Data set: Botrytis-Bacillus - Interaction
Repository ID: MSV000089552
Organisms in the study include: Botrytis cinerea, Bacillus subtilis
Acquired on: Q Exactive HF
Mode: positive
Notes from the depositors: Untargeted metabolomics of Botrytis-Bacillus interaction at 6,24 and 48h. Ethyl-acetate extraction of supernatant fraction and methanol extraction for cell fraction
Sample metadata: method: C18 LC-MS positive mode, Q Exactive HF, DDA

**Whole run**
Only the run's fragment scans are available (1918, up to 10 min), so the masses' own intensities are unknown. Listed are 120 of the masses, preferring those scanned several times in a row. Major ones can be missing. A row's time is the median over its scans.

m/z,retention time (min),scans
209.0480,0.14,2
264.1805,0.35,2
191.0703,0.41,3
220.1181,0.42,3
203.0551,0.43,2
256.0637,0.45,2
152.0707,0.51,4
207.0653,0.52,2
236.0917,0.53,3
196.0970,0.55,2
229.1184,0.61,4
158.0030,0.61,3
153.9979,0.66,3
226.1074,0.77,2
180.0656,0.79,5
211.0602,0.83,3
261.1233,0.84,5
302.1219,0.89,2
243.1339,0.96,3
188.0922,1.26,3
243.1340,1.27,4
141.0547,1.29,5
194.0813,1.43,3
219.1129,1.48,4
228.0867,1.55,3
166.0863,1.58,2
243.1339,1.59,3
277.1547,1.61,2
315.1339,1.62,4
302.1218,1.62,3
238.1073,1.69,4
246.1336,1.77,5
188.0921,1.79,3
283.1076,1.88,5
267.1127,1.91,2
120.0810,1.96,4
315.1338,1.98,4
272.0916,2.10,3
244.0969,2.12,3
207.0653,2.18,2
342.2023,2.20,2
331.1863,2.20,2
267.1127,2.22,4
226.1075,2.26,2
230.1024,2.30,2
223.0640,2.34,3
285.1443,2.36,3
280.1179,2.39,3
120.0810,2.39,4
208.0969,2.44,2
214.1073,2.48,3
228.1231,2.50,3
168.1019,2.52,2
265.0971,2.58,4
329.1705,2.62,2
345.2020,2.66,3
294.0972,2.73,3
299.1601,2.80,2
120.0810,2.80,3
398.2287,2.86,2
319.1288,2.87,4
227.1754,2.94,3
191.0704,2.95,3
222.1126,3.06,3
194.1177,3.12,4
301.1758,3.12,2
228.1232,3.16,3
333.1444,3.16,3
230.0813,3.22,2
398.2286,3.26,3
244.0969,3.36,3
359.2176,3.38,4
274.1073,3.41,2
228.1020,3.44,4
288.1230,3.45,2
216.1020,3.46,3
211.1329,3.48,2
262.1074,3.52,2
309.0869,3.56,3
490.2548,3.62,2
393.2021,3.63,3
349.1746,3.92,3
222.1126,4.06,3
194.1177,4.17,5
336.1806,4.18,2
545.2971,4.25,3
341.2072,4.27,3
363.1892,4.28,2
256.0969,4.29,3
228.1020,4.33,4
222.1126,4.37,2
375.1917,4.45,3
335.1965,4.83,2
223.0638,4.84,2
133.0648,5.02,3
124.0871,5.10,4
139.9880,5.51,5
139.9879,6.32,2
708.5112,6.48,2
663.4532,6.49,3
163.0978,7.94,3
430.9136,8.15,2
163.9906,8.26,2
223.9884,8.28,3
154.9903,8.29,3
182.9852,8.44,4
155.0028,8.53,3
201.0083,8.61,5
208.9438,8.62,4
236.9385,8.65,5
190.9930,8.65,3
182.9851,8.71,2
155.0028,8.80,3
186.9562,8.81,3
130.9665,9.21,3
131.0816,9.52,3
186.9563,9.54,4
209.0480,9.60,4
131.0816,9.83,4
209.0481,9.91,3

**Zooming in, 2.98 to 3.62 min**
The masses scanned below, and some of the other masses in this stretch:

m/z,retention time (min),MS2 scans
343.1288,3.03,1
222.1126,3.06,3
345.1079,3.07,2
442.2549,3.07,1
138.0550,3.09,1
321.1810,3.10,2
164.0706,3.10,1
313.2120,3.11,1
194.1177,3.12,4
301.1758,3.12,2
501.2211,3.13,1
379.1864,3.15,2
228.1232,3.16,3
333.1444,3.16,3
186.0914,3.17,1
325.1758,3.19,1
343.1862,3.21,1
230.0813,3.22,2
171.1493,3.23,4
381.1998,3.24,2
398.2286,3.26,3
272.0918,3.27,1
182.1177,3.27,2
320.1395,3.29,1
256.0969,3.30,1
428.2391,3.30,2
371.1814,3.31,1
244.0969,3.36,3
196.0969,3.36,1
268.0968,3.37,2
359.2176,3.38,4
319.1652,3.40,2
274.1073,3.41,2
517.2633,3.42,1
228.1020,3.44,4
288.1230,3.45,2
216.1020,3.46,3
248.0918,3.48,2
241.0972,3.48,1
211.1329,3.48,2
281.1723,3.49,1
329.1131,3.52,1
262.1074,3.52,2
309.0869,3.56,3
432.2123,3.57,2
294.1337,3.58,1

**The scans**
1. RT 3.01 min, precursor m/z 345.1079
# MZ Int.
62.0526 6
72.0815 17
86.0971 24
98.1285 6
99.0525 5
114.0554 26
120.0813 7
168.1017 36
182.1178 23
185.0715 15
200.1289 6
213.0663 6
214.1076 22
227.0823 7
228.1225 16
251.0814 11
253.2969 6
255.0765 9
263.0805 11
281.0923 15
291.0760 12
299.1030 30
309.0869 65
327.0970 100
C17H17N2O6+; most likely C17H16N2O6 as [M+H]+. No structure assigned.

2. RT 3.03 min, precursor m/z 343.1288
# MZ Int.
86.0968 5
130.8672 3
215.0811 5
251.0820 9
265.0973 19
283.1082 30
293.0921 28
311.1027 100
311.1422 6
C18H19N2O5+; most likely C18H18N2O5 as [M+H]+. No structure assigned. (p = 0.89).
Annotated peaks:
  311.1027: C17H15N2O4+ (loss of CH4O)
  293.0921: C17H13N2O3+
  283.1082: C16H15N2O3+ (loss of C2H4O2)
  265.0973: C16H13N2O2+ (loss of C2H6O3)
  251.0820: C15H11N2O2+ (loss of C3H8O3)
  215.0811: C12H11N2O2+
  86.0968: C5H12N+

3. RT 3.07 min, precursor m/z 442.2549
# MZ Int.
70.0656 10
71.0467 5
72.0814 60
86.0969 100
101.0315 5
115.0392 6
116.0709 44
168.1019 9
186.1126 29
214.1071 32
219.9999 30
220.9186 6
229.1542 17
C21H36N3O7+; most likely C21H35N3O7 as [M+H]+. No structure assigned. (p = 0.97). Class: Carboxylic acids and derivatives.
Annotated peaks:
  229.1542: C11H21N2O3+
  214.1071: C10H16NO4+
  186.1126: C9H16NO3+
  168.1019: C9H14NO2+
  116.0709: C5H10NO2+
  115.0392: C5H7O3+
  86.0969: C5H12N+
  72.0814: C4H10N+
  70.0656: C4H8N+

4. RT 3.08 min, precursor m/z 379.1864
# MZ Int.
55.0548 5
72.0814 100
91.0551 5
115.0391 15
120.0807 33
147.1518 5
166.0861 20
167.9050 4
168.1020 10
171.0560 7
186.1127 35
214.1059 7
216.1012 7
C19H27N2O6+; most likely C19H26N2O6 as [M+H]+. No structure assigned. (p = 0.96). Class: Carboxylic acids and derivatives.
Annotated peaks:
  186.1127: C9H16NO3+
  171.0560: C10H7N2O+
  168.1020: C9H14NO2+
  166.0861: C9H12NO2+
  120.0807: C8H10N+
  115.0391: C5H7O3+
  91.0551: C7H7+
  72.0814: C4H10N+
  55.0548: C4H7+
Possible structures for C19H26N2O6 [M+H]+ (probability):
  CC(C)C(NC(=O)C(Cc1ccccc1)NC(=O)CCCC(=O)O)C(=O)O (in silico), p=0.12
  none of these, p=0.88

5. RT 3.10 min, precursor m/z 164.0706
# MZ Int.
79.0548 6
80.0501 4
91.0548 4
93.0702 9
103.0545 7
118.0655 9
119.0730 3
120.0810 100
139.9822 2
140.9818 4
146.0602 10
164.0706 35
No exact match. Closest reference: N-acetylphenylalanine, CC(=O)NC(Cc1ccccc1)C(=O)O ([M+H]+ 208.0968), shifted by -44.0262 (-C2H4O). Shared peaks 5, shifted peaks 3. Formula C9H9NO2, [M+H]+. The scaffold is a hypothesis.
Annotated peaks:
  164.0706: C9H10NO2+ precursor
  146.0602: C9H8NO+ (loss of H2O)
  120.0810: C8H10N+ (loss of CO2)
  118.0655: C8H8N+ (loss of CH2O2)
  103.0545: C8H7+ (loss of CH3NO2)
  93.0702: C7H9+ (loss of C2HNO2)
  91.0548: C7H7+ (loss of C2H3NO2)
  79.0548: C6H7+ (loss of C3H3NO2)

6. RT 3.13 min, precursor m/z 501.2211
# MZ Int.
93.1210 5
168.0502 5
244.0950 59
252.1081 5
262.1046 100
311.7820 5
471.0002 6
The ion is C24H34N2NaO8+. (p = 0.97).
Annotated peaks:
  262.1046: C12H17NNaO4+
  252.1081: C9H18NO7+
  244.0950: C12H15NNaO3+
  168.0502: C4H10NO6+

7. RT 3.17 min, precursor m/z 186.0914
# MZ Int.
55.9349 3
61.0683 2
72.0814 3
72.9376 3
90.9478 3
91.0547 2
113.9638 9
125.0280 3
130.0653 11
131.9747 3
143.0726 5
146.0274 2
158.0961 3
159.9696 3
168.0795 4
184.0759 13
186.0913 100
Losses from the precursor: CO to 158.0961. By mass alone: 130.0653 C9H8N+, 91.0547 C7H7+, 72.0814 C4H10N+. Commonly read as 130.0653 (indole methylene), 91.0547 (benzyl or tropylium), though other structures fit.

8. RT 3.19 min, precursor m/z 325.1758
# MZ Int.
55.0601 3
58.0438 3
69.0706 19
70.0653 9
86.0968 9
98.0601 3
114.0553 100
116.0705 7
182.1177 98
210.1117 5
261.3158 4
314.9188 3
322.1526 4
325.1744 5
The ion is C16H25N2O5+. Another ion of the same compound would help confirm this. (p = 0.92).
Annotated peaks:
  325.1744: C16H25N2O5+ precursor
  182.1177: C10H16NO2+
  116.0705: C5H10NO2+
  114.0553: C5H8NO2+
  86.0968: C5H12N+
  70.0653: C4H8N+
  69.0706: C5H9+

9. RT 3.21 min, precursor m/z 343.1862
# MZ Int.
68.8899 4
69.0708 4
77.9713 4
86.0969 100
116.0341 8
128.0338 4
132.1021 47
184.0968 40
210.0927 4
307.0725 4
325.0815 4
C16H27N2O6+; most likely C16H26N2O6 as [M+H]+. No structure assigned. (p = 0.98). Class: Carboxylic acids and derivatives.
Annotated peaks:
  184.0968: C9H14NO3+
  132.1021: C6H14NO2+
  128.0338: C5H6NO3+
  116.0341: C4H6NO3+
  86.0969: C5H12N+
  69.0708: C5H9+

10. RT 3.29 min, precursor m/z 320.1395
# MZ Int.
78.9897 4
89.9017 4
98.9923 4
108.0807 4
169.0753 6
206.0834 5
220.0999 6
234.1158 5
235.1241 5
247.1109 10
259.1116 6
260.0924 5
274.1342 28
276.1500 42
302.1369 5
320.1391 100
C19H18N3O2+; most likely C19H17N3O2 as [M+H]+. No structure assigned. (p = 0.71).
Annotated peaks:
  320.1391: C19H18N3O2+ precursor
  276.1500: C18H18N3+ (loss of CO2)
  274.1342: C18H16N3+ (loss of CH2O2)
  247.1109: C16H13N3+•
  235.1241: C16H15N2+ (loss of C3H3NO2)
  234.1158: C16H14N2+•
  220.0999: C15H12N2+•
  206.0834: C14H10N2+•
  108.0807: C7H10N+

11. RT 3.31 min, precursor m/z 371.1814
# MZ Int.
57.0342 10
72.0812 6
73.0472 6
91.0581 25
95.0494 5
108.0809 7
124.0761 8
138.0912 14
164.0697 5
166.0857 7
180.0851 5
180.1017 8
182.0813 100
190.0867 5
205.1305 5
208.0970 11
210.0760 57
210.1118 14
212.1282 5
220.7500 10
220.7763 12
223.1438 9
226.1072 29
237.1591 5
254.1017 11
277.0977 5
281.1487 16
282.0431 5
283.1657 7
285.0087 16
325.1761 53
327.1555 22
C17H27N2O7+; most likely C17H26N2O7 as [M+H]+. No structure assigned. (p = 0.93). Class: Carboxylic acids and derivatives.
Annotated peaks:
  327.1555: C15H23N2O6+ (loss of C2H4O)
  325.1761: C16H25N2O5+ (loss of CH2O2)
  283.1657: C14H23N2O4+ (loss of C3H4O3)
  254.1017: C12H16NO5+
  226.1072: C11H16NO4+
  223.1438: C12H19N2O2+
  212.1282: C11H18NO3+
  210.0760: C10H12NO4+
  208.0970: C11H14NO3+
  190.0867: C11H12NO2+
  182.0813: C9H12NO3+
  180.1017: C10H14NO2+
  166.0857: C9H12NO2+
  138.0912: C8H12NO+
  124.0761: C7H10NO+
  108.0809: C7H10N+
  95.0494: C6H7O+
  72.0812: C4H10N+
  57.0342: C3H5O+

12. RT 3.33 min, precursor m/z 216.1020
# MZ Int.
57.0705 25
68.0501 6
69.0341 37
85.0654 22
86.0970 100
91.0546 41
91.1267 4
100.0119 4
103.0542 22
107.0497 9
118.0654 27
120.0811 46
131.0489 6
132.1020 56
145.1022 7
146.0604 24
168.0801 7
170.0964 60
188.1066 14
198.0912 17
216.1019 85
C13H14NO2+; most likely C13H13NO2 as [M+H]+. No structure assigned. (p = 0.76).
Annotated peaks:
  216.1019: C13H14NO2+ precursor
  198.0912: C13H12NO+ (loss of H2O)
  188.1066: C12H14NO+ (loss of CO)
  170.0964: C12H12N+ (loss of CH2O2)
  168.0801: C12H10N+ (loss of CH4O2)
  146.0604: C9H8NO+ (loss of C4H6O)
  145.1022: C11H13+ (loss of C2HNO2)
  131.0489: C9H7O+ (loss of C4H7NO)
  120.0811: C8H10N+ (loss of C5H4O2)
  118.0654: C8H8N+ (loss of C5H6O2)
  107.0497: C7H7O+
  103.0542: C8H7+
  91.0546: C7H7+
  85.0654: C5H9O+
  69.0341: C4H5O+
  68.0501: C4H6N+
  57.0705: C4H9+

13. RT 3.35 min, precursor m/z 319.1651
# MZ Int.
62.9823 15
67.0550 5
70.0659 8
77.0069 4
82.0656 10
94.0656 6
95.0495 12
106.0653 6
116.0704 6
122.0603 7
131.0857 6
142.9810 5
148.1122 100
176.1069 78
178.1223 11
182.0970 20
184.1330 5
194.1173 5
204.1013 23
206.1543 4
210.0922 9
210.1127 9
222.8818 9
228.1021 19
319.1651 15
Ion formula probably C17H23N2O4+. (p = 0.51).
Annotated peaks:
  319.1651: C17H23N2O4+ precursor
  228.1021: C14H14NO2+ (loss of C3H9NO2)
  210.1127: C11H16NO3+
  210.0922: C14H12NO+
  206.1543: C13H20NO+
  194.1173: C11H16NO2+
  184.1330: C10H18NO2+
  182.0970: C13H12N+
  178.1223: C11H16NO+
  176.1069: C11H14NO+
  148.1122: C10H14N+
  131.0857: C10H11+
  122.0603: C7H8NO+
  116.0704: C5H10NO2+
  106.0653: C7H8N+
  95.0495: C6H7O+
  94.0656: C6H8N+
  82.0656: C5H8N+
  70.0659: C4H8N+
  67.0550: C5H7+

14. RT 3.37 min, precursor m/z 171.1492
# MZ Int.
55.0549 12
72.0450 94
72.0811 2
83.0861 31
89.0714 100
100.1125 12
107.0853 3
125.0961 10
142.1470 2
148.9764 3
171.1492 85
C9H19N2O+; most likely C9H18N2O as [M+H]+. No structure assigned. (p = 0.89).
Annotated peaks:
  171.1492: C9H19N2O+ precursor
  125.0961: C8H13O+ (loss of CH6N2)
  100.1125: C6H14N+ (loss of C3H5NO)
  89.0714: C3H9N2O+ (loss of C6H10)
  83.0861: C6H11+ (loss of C3H8N2O)
  72.0450: C3H6NO+ (loss of C6H13N)
  55.0549: C4H7+
Possible structures for C9H18N2O [M+H]+ (probability):
  3-Cyclohexyl-1,1-dimethylurea, CN(C)C(=O)NC1CCCCC1, p=0.28
  none of these, p=0.72

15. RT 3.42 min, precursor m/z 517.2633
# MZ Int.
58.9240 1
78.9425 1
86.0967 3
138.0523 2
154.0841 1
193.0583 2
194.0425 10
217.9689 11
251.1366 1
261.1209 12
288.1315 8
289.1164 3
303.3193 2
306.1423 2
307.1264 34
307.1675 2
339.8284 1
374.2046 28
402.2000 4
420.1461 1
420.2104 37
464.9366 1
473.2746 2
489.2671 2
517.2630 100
C24H38N4NaO7+; most likely C24H38N4O7 as [M+Na]+. No structure assigned. (p = 0.94).
Annotated peaks:
  517.2630: C24H38N4NaO7+ precursor
  473.2746: C23H38N4NaO5+ (loss of CO2)
  420.2104: C19H31N3NaO6+ (loss of C5H7NO)
  402.2000: C19H29N3NaO5+
  374.2046: C17H30N2O7+•
  307.1675: C19H24NaO2+
  307.1264: C13H20N2NaO5+
  306.1423: C13H21N3NaO4+
  289.1164: C13H18N2NaO4+
  288.1315: C13H19N3NaO3+
  261.1209: C12H18N2NaO3+
  194.0425: C7H9NNaO4+
  193.0583: C7H10N2NaO3+
  138.0523: C5H9NNaO2+
  86.0967: C5H12N+

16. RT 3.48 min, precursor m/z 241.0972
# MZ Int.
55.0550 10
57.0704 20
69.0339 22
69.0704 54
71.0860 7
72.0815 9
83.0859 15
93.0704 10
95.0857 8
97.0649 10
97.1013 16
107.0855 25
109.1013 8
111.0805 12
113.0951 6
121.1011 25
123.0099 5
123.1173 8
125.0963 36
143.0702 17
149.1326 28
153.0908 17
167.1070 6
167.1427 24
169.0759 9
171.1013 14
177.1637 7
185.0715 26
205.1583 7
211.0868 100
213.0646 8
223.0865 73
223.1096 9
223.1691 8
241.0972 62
C14H13N2O2+; most likely C14H12N2O2 as [M+H]+. No structure assigned.

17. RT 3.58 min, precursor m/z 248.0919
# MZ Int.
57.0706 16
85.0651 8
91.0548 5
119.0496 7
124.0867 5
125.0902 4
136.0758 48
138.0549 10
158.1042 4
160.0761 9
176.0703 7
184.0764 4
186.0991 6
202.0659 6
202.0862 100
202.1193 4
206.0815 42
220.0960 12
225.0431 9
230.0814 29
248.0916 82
The ion is C13H14NO4+. (p = 1.00).
Annotated peaks:
  248.0916: C13H14NO4+ precursor
  230.0814: C13H12NO3+ (loss of H2O)
  206.0815: C11H12NO3+ (loss of C2H2O)
  202.0862: C12H12NO2+ (loss of CH2O2)
  184.0764: C12H10NO+ (loss of CH2O2 + H2O)
  176.0703: C10H10NO2+ (loss of C3H4O2)
  160.0761: C10H10NO+ (loss of C3H4O3)
  138.0549: C7H8NO2+
  136.0758: C8H10NO+
  119.0496: C8H7O+
  91.0548: C7H7+
  85.0651: C5H9O+
  57.0706: C4H9+

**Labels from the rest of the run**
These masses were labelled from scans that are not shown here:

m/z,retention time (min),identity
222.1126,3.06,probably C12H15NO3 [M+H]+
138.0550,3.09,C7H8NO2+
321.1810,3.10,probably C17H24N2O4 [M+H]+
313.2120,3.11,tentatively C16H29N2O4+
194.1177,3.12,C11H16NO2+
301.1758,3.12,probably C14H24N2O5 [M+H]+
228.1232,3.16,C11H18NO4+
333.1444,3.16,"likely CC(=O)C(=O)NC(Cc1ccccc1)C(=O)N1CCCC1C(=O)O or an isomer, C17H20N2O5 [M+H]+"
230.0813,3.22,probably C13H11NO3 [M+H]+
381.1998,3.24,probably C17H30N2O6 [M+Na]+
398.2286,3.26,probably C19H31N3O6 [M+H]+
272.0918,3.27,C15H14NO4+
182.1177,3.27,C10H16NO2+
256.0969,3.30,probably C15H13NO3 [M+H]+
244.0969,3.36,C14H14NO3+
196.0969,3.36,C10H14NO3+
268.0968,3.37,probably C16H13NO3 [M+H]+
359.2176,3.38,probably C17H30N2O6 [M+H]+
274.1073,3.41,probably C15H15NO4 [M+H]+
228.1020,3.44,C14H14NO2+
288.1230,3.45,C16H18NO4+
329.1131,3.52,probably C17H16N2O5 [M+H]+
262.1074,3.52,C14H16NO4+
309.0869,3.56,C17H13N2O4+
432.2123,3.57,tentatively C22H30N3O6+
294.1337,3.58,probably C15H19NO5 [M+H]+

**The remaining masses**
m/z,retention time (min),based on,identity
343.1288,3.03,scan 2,probably C18H18N2O5 [M+H]+
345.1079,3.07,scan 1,probably C17H16N2O6 [M+H]+
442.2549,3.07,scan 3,probably C21H35N3O7 [M+H]+
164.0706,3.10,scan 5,probably C9H9NO2 [M+H]+
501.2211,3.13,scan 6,C24H34N2NaO8+
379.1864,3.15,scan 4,probably C19H26N2O6 [M+H]+
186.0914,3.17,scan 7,no label
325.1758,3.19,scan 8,probably C16H25N2O5+
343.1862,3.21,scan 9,probably C16H26N2O6 [M+H]+
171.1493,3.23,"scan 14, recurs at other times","probably C9H18N2O [M+H]+ (perhaps background, or a peak's tail)"
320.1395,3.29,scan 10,probably C19H17N3O2 [M+H]+
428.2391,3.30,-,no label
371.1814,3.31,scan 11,probably C17H26N2O7 [M+H]+
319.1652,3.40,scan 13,tentatively C17H23N2O4+
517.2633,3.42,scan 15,probably C24H38N4O7 [M+Na]+
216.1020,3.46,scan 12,probably C13H13NO2 [M+H]+
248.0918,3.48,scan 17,C13H14NO4+
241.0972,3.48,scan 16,probably C14H12N2O2 [M+H]+
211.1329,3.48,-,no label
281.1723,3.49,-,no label